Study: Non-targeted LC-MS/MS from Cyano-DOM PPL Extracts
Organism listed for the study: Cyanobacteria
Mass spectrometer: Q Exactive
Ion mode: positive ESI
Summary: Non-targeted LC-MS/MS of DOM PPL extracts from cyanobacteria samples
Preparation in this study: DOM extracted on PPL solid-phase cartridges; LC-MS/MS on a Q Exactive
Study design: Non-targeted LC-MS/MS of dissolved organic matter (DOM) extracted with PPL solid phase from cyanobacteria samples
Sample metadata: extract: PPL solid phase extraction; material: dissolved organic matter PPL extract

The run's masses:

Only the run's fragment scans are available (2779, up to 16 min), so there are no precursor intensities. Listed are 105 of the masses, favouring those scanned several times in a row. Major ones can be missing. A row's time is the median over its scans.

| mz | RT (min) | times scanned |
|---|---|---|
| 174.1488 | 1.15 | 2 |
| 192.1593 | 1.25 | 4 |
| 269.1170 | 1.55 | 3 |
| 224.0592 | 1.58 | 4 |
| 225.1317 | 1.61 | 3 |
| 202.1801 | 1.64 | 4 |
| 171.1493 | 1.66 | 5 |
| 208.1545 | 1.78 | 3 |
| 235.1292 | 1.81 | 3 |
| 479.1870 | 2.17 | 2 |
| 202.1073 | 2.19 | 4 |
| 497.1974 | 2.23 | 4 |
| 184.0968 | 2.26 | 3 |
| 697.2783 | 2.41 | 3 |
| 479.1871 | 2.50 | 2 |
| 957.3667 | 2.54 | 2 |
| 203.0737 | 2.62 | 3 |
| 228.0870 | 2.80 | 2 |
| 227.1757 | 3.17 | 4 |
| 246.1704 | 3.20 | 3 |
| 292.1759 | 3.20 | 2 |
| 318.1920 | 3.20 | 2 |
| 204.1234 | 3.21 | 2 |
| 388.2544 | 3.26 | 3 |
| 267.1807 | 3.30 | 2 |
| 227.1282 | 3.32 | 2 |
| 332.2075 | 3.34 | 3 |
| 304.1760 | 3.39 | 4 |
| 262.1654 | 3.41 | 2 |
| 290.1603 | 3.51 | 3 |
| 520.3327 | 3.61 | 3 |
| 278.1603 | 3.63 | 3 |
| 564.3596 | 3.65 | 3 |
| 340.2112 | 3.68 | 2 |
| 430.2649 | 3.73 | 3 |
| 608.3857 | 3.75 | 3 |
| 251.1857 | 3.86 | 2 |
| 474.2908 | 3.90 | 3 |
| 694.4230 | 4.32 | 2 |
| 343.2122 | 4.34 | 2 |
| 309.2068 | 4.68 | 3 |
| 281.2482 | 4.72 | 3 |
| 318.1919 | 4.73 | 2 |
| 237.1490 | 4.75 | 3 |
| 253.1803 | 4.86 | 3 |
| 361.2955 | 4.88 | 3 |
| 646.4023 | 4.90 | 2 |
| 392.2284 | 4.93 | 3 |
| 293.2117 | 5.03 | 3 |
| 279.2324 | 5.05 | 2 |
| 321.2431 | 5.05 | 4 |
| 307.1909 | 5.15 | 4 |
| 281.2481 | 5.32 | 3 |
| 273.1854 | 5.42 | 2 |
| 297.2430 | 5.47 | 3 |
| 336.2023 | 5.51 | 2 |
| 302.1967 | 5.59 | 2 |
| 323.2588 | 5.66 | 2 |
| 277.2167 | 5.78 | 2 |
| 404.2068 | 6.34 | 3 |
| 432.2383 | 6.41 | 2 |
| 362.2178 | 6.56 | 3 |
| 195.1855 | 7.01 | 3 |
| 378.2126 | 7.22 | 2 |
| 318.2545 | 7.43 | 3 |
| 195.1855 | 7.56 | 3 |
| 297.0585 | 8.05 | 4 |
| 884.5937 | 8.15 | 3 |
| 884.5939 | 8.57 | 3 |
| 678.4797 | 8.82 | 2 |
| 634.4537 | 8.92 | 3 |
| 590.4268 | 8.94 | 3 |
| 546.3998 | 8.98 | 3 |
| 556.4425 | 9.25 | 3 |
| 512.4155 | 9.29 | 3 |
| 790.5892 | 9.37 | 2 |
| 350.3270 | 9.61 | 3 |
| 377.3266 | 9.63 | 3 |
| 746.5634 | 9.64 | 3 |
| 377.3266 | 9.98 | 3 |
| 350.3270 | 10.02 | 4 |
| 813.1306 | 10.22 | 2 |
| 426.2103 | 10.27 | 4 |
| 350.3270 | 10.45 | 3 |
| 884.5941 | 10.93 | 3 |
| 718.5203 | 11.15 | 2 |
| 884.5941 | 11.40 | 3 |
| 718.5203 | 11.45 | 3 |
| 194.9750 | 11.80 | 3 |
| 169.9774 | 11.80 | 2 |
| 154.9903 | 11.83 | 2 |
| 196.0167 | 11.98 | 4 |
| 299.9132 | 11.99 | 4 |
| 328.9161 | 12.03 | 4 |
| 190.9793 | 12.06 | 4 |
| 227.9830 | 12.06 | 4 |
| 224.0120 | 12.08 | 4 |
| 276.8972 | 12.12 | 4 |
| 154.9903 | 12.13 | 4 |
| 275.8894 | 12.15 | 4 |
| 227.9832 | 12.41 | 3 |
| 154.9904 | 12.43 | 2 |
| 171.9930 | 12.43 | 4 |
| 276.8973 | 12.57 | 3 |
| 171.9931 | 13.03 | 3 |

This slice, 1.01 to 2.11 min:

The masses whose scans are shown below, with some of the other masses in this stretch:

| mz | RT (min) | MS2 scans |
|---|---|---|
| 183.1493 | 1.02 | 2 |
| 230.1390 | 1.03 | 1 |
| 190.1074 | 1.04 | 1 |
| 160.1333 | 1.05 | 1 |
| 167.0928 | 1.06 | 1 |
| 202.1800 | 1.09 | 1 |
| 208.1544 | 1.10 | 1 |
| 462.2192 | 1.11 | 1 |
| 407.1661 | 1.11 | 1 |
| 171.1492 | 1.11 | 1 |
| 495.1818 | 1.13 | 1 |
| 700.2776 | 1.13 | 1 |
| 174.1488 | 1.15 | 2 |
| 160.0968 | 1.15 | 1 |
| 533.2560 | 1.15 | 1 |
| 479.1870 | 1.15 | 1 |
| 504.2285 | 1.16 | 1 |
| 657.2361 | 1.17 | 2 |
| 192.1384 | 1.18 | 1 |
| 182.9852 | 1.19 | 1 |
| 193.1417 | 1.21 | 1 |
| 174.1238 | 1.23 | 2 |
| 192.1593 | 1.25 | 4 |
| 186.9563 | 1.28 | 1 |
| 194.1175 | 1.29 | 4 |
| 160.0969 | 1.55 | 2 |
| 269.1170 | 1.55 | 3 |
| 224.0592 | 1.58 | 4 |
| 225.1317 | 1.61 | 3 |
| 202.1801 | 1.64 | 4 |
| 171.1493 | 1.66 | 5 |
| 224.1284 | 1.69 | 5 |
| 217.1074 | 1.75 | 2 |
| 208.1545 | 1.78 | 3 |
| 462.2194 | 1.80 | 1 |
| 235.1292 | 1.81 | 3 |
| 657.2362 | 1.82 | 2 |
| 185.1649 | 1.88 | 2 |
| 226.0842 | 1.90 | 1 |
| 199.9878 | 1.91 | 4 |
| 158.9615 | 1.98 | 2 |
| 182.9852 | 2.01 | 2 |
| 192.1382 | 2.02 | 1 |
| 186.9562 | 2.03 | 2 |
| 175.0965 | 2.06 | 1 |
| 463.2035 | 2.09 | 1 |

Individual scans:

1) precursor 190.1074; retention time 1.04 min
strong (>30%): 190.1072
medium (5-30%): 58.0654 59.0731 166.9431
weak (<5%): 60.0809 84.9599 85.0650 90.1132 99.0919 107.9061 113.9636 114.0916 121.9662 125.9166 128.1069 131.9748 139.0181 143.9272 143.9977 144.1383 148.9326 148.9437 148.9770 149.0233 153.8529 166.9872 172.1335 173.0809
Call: Ion formula C8H16NO4+; adduct and structure open. This scan alone may not settle the call.

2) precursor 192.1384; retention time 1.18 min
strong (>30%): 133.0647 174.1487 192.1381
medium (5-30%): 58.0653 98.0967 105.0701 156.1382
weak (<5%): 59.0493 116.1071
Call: Ion formula C12H18NO+; adduct and structure open. This scan alone may not settle the call. (p = 0.97).
Chance of each structure for C12H18NO [M]+:
  0.42 (4-acetylphenyl)methyl-trimethylazanium, CC(=O)c1ccc(C[N+](C)(C)C)cc1
  0.05 trimethyl-(2-oxo-3-phenylpropyl)azanium, C[N+](C)(C)CC(=O)Cc1ccccc1
  0.05 trimethyl-(2-oxo-1-phenylpropyl)azanium, CC(=O)C(c1ccccc1)[N+](C)(C)C
  0.48 not listed
Peaks:
  58.0653 C3H8N+
  59.0493 C3H7O+
  98.0967 C6H12N+ (C6H6O lost)
  105.0701 C8H9+ (C4H9NO lost)
  116.1071 C6H14NO+ (C6H4 lost)
  133.0647 C9H9O+ (C3H9N lost)
  192.1381 precursor

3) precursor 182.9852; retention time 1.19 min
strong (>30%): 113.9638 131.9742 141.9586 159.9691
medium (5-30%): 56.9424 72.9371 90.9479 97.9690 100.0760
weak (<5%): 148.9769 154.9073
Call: Reads as inorganic or metal-containing ion. (p = 0.80)

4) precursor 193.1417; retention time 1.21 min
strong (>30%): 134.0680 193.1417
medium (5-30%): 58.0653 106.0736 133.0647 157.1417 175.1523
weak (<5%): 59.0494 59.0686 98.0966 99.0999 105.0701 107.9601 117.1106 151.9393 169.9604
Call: Ion formula C12H18NO+; adduct and structure open. The selected precursor is its M+1 isotope peak.

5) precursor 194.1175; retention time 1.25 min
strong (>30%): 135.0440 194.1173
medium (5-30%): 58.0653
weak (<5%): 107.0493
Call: Tentatively (4-carboxyphenyl)methyl-trimethylazanium, C[N+](C)(C)Cc1ccc(C(=O)O)cc1 or a related isomer (C11H16NO2, [M]+). (p = 0.52).
Chance of each structure for C11H16NO2 [M]+:
  0.35 (4-carboxyphenyl)methyl-trimethylazanium, C[N+](C)(C)Cc1ccc(C(=O)O)cc1
  0.06 (3-carboxyphenyl)methyl-trimethylazanium, C[N+](C)(C)Cc1cccc(C(=O)O)c1
  0.59 not listed
Peaks:
  58.0653 C3H8N+
  107.0493 C7H7O+ (C4H9NO lost)
  135.0440 C8H7O2+ (C3H9N lost)
  194.1173 precursor

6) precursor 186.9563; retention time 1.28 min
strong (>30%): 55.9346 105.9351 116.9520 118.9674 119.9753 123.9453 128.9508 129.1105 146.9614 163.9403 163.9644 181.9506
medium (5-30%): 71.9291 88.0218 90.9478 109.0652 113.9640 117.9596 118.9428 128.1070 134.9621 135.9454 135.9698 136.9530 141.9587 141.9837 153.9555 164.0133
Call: Reads as inorganic or metal-containing ion. (p = 0.80)

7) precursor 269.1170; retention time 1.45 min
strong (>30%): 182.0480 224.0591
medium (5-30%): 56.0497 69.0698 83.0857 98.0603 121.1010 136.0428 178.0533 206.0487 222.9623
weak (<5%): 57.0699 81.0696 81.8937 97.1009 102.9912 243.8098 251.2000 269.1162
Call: Likely formula C9H17NO5S ([M+NH4]+, ion C9H21N2O5S+). (p = 0.76).
Chance of each structure for C9H17NO5S [M+NH4]+:
  0.38 2-(butanoylamino)-4-methylsulfonylbutanoic acid, CCCC(=O)NC(CCS(C)(=O)=O)C(=O)O
  0.08 ethyl 2-acetamido-4-methylsulfonylbutanoate, CCOC(=O)C(CCS(C)(=O)=O)NC(C)=O
  0.54 not listed
Peaks:
  56.0497 C3H6N+
  69.0698 C5H9+
  83.0857 C6H11+
  97.1009 C7H13+
  98.0603 C5H8NO+
  121.1010 C9H13+
  136.0428 C4H10NO2S+
  178.0533 C6H12NO3S+ (C3H9NO2 lost)
  182.0480 C5H12NO4S+ (C4H9NO lost)
  206.0487 C7H12NO4S+
  224.0591 C7H14NO5S+ (C2H7N lost)
  269.1162 precursor

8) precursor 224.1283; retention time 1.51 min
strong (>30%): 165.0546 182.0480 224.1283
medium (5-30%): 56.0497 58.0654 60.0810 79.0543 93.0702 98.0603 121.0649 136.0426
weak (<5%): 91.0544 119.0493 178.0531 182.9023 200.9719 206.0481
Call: Ion formula C12H18NO3+; adduct and structure open. This scan alone may not settle the call. (p = 0.98).
Chance of each structure for C12H18NO3 [M]+:
  0.09 tyrosine betaine, C[N+](C)(C)C(Cc1ccc(O)cc1)C(=O)O
  0.04 C[N+](C)(C)CC(OC(=O)O)c1ccccc1 (in silico)
  0.87 not listed
Peaks:
  56.0497 C3H6N+
  58.0654 C3H8N+
  60.0810 C3H10N+
  79.0543 C6H7+
  91.0544 C7H7+
  93.0702 C7H9+
  98.0603 C5H8NO+
  119.0493 C8H7O+
  121.0649 C8H9O+
  165.0546 C9H9O3+ (C3H9N lost)
  224.1283 precursor

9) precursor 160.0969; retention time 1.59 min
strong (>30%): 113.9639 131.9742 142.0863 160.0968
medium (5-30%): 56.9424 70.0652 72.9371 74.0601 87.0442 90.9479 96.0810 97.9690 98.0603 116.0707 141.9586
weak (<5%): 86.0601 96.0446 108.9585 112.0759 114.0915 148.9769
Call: Ion formula C7H14NO3+; adduct and structure open. This scan alone may not settle the call. Much of the strong signal is not assigned to this ion.

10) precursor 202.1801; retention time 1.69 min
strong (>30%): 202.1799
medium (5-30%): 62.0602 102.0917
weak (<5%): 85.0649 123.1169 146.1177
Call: [M+H]+ of C11H23NO2, probably 4-Hydroxy-1-(2-hydroxyethyl)-2,2,6,6-tetramethylpiperidine, CC1(C)CC(O)CC(C)(C)N1CCO. (p = 0.78). Likely class: Piperidines.
Chance of each structure for C11H23NO2 [M+H]+:
  0.78 4-Hydroxy-1-(2-hydroxyethyl)-2,2,6,6-tetramethylpiperidine, CC1(C)CC(O)CC(C)(C)N1CCO
  0.04 1-(2-hydroxyethyl)-2,2,5,6-tetramethylpiperidin-4-ol, CC1C(O)CC(C)(C)N(CCO)C1C
  0.04 1-(2-hydroxyethyl)-2,2,5,5-tetramethylpiperidin-4-ol, CC1(C)CN(CCO)C(C)(C)CC1O
  0.14 not listed
Peaks:
  62.0602 C2H8NO+
  85.0649 C5H9O+
  102.0917 C5H12NO+
  123.1169 C9H15+
  146.1177 C7H16NO2+ (C4H8 lost)
  202.1799 precursor

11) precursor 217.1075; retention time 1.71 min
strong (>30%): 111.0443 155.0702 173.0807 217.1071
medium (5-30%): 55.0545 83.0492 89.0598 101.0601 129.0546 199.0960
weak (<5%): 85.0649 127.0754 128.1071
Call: Tentatively Lactone G (AA-DEG), O=C1CCCCC(=O)OCCOCCO1 or a related isomer (C10H16O5, [M+H]+). (p = 0.62).
Chance of each structure for C10H16O5 [M+H]+:
  0.31 Lactone G (AA-DEG), O=C1CCCCC(=O)OCCOCCO1
  0.69 not listed
Peaks:
  55.0545 C4H7+
  83.0492 C5H7O+
  89.0598 C4H9O2+
  101.0601 C5H9O2+
  111.0443 C6H7O2+
  129.0546 C6H9O3+ (C4H8O2 lost)
  155.0702 C8H11O3+ (C2H6O2 lost)
  173.0807 C8H13O4+ (C2H4O lost)
  199.0960 C10H15O4+ (H2O lost)
  217.1071 precursor

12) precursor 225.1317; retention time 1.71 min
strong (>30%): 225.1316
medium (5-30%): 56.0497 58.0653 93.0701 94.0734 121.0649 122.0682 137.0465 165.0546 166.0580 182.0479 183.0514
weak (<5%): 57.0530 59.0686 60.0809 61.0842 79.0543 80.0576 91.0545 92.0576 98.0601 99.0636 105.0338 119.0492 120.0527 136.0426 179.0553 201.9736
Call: Ion formula C12H18NO3+; adduct and structure open. The selected precursor is its M+1 isotope peak.

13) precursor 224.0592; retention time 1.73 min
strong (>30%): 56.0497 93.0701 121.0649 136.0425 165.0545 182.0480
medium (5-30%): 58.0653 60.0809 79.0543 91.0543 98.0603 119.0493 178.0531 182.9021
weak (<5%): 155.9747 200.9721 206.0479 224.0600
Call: Ion formula C7H14NO5S+; adduct and structure open. (p = 0.99). Likely class: Carboxylic acids and derivatives.
Peaks:
  56.0497 C3H6N+
  58.0653 C3H8N+
  60.0809 C3H10N+
  79.0543 C6H7+
  91.0543 C7H7+
  93.0701 C7H9+
  98.0603 C5H8NO+
  136.0425 C4H10NO2S+ (C3H4O3 lost)
  178.0531 C6H12NO3S+ (CH2O2 lost)
  182.0480 C5H12NO4S+ (C2H2O lost)
  224.0600 precursor

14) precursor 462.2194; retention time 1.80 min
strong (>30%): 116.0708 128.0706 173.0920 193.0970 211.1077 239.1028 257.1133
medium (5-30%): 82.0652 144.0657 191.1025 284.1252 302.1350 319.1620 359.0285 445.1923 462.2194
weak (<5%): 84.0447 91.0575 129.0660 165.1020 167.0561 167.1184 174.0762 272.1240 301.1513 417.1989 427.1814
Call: Ion formula probably C18H32N5O9+. (p = 0.56).
Chance of each structure for C18H31N5O9 [M+H]+:
  0.11 CC(O)C(=O)NC(C)C(=O)NC(CCC(=O)NC(CCCC(N)C(=O)O)C(=O)O)C(N)=O (in silico)
  0.89 not listed
Peaks:
  82.0652 C5H8N+
  116.0708 C5H10NO2+
  128.0706 C6H10NO2+
  129.0660 C5H9N2O2+
  144.0657 C6H10NO3+
  165.1020 C9H13N2O+
  173.0920 C7H13N2O3+
  191.1025 C7H15N2O4+
  193.0970 C10H13N2O2+
  211.1077 C10H15N2O3+
  239.1028 C11H15N2O4+
  257.1133 C11H17N2O5+
  272.1240 C11H18N3O5+
  284.1252 C12H18N3O5+
  302.1350 C12H20N3O6+
  319.1620 C12H23N4O6+
  427.1814 C18H27N4O8+ (H2O + NH3 lost)
  445.1923 C18H29N4O9+ (NH3 lost)
  462.2194 precursor

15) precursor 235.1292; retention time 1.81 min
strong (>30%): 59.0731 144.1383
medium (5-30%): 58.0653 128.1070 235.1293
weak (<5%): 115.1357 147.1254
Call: Ion formula probably C9H19N2O5+. Another ion of the same compound would help confirm this. (p = 0.69).
Peaks:
  58.0653 C3H8N+
  128.1070 C7H14NO+
  144.1383 C8H18NO+ (CHNO4 lost)
  235.1293 precursor

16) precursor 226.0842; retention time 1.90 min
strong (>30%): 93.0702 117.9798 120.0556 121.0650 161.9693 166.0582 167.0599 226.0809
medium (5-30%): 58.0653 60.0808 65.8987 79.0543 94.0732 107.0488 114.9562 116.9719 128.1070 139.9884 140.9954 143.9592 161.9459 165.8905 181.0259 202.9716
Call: Ion formula probably C9H17KNO3+. Another ion of the same compound would help confirm this.

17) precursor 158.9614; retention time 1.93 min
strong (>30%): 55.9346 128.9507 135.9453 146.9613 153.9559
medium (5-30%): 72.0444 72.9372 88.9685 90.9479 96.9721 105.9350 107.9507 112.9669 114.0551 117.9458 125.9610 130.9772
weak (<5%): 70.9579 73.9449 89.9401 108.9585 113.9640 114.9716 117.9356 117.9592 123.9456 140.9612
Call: Reads as salt cluster ion. (p = 0.80)

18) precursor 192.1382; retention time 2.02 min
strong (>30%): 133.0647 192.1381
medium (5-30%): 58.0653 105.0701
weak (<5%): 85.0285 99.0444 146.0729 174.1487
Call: Likely formula C12H17NO ([M+H]+, ion C12H18NO+). (p = 0.79).
Chance of each structure:
  0.18 (4-acetylphenyl)methyl-trimethylazanium, CC(=O)c1ccc(C[N+](C)(C)C)cc1 as [M]+
  0.03 6-MAPDB, CNC(C)Cc1ccc2c(c1)OCC2 as [M+H]+
  0.79 not listed
Peaks:
  58.0653 C3H8N+
  105.0701 C8H9+ (C4H9NO lost)
  133.0647 C9H9O+ (C3H9N lost)
  192.1381 precursor

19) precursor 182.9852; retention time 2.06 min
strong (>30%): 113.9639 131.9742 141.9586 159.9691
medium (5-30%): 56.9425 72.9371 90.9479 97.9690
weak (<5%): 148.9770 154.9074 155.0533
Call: Reads as inorganic or metal-containing ion. (p = 0.80)

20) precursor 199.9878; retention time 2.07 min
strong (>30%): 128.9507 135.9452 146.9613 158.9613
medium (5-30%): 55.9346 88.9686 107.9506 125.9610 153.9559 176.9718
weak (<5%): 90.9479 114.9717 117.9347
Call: Reads as inorganic or metal-containing ion. (p = 0.80)

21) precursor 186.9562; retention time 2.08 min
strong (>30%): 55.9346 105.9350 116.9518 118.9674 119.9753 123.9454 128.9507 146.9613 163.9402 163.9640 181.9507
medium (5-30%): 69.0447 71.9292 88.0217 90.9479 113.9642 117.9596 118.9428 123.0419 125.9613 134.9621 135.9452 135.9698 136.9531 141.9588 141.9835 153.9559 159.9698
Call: Reads as inorganic or metal-containing ion. (p = 0.80)

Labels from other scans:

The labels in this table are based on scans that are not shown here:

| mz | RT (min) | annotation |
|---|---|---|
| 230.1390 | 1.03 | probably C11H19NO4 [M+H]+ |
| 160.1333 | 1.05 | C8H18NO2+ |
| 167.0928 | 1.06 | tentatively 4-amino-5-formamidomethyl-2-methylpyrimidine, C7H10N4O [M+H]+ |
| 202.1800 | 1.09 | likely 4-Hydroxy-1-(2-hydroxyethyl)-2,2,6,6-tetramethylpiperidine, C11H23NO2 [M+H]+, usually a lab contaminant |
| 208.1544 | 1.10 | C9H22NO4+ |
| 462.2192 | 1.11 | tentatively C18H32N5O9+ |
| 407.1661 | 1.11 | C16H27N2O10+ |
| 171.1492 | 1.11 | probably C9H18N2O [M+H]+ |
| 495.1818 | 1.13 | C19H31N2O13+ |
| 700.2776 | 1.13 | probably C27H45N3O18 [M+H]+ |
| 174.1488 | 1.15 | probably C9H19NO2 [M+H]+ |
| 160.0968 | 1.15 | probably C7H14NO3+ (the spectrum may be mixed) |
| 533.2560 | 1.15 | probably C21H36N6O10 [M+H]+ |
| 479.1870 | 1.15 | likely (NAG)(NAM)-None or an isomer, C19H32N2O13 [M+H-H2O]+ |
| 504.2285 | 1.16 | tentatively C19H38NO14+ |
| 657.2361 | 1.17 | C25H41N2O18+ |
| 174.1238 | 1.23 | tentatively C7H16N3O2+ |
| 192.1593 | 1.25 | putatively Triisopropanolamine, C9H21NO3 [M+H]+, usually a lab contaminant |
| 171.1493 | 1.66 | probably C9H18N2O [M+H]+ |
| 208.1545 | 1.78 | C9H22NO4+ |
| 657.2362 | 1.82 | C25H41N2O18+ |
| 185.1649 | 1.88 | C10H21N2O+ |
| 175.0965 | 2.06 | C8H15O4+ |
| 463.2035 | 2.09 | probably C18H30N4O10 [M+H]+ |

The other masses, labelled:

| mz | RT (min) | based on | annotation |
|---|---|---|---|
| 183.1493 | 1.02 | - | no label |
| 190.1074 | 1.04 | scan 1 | probably C8H16NO4+ |
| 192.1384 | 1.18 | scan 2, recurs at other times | probably C12H18NO+ (perhaps background, or a peak's tail) |
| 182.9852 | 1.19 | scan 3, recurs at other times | probably an inorganic or metal-containing ion (perhaps background, or a peak's tail) |
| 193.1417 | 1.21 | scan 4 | perhaps an isotope peak of C12H18NO+ |
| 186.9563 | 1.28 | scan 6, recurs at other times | probably an inorganic or metal-containing ion (perhaps background, or a peak's tail) |
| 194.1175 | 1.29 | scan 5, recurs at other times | tentatively (4-carboxyphenyl)methyl-trimethylazanium or an isomer, C11H16NO2 [M]+, usually a lab contaminant (perhaps background, or a peak's tail) |
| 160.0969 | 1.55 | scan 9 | probably C7H14NO3+ (the spectrum may be mixed) |
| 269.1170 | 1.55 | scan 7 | probably C9H17NO5S [M+NH4]+ |
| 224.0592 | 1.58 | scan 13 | C7H14NO5S+ |
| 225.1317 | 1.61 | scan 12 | perhaps an isotope peak of C12H18NO3+ |
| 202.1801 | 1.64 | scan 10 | likely 4-Hydroxy-1-(2-hydroxyethyl)-2,2,6,6-tetramethylpiperidine, C11H23NO2 [M+H]+, usually a lab contaminant |
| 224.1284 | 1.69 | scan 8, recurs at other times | probably C12H18NO3+ (perhaps background, or a peak's tail) |
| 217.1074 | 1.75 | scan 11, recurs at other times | tentatively Lactone G (AA-DEG) or an isomer, C10H16O5 [M+H]+, usually a lab contaminant (perhaps background, or a peak's tail) |
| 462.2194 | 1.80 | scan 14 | tentatively C18H32N5O9+ |
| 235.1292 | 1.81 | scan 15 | tentatively C9H19N2O5+ |
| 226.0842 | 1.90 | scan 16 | tentatively C9H17KNO3+ |
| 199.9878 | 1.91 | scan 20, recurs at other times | probably an inorganic or metal-containing ion (perhaps background, or a peak's tail) |
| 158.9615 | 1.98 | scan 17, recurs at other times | probably a salt cluster ion (perhaps background, or a peak's tail) |
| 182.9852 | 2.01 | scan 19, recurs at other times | probably an inorganic or metal-containing ion (perhaps background, or a peak's tail) |
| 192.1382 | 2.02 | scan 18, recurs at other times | probably C12H17NO [M+H]+ (perhaps background, or a peak's tail) |
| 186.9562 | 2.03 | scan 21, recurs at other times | probably an inorganic or metal-containing ion (perhaps background, or a peak's tail) |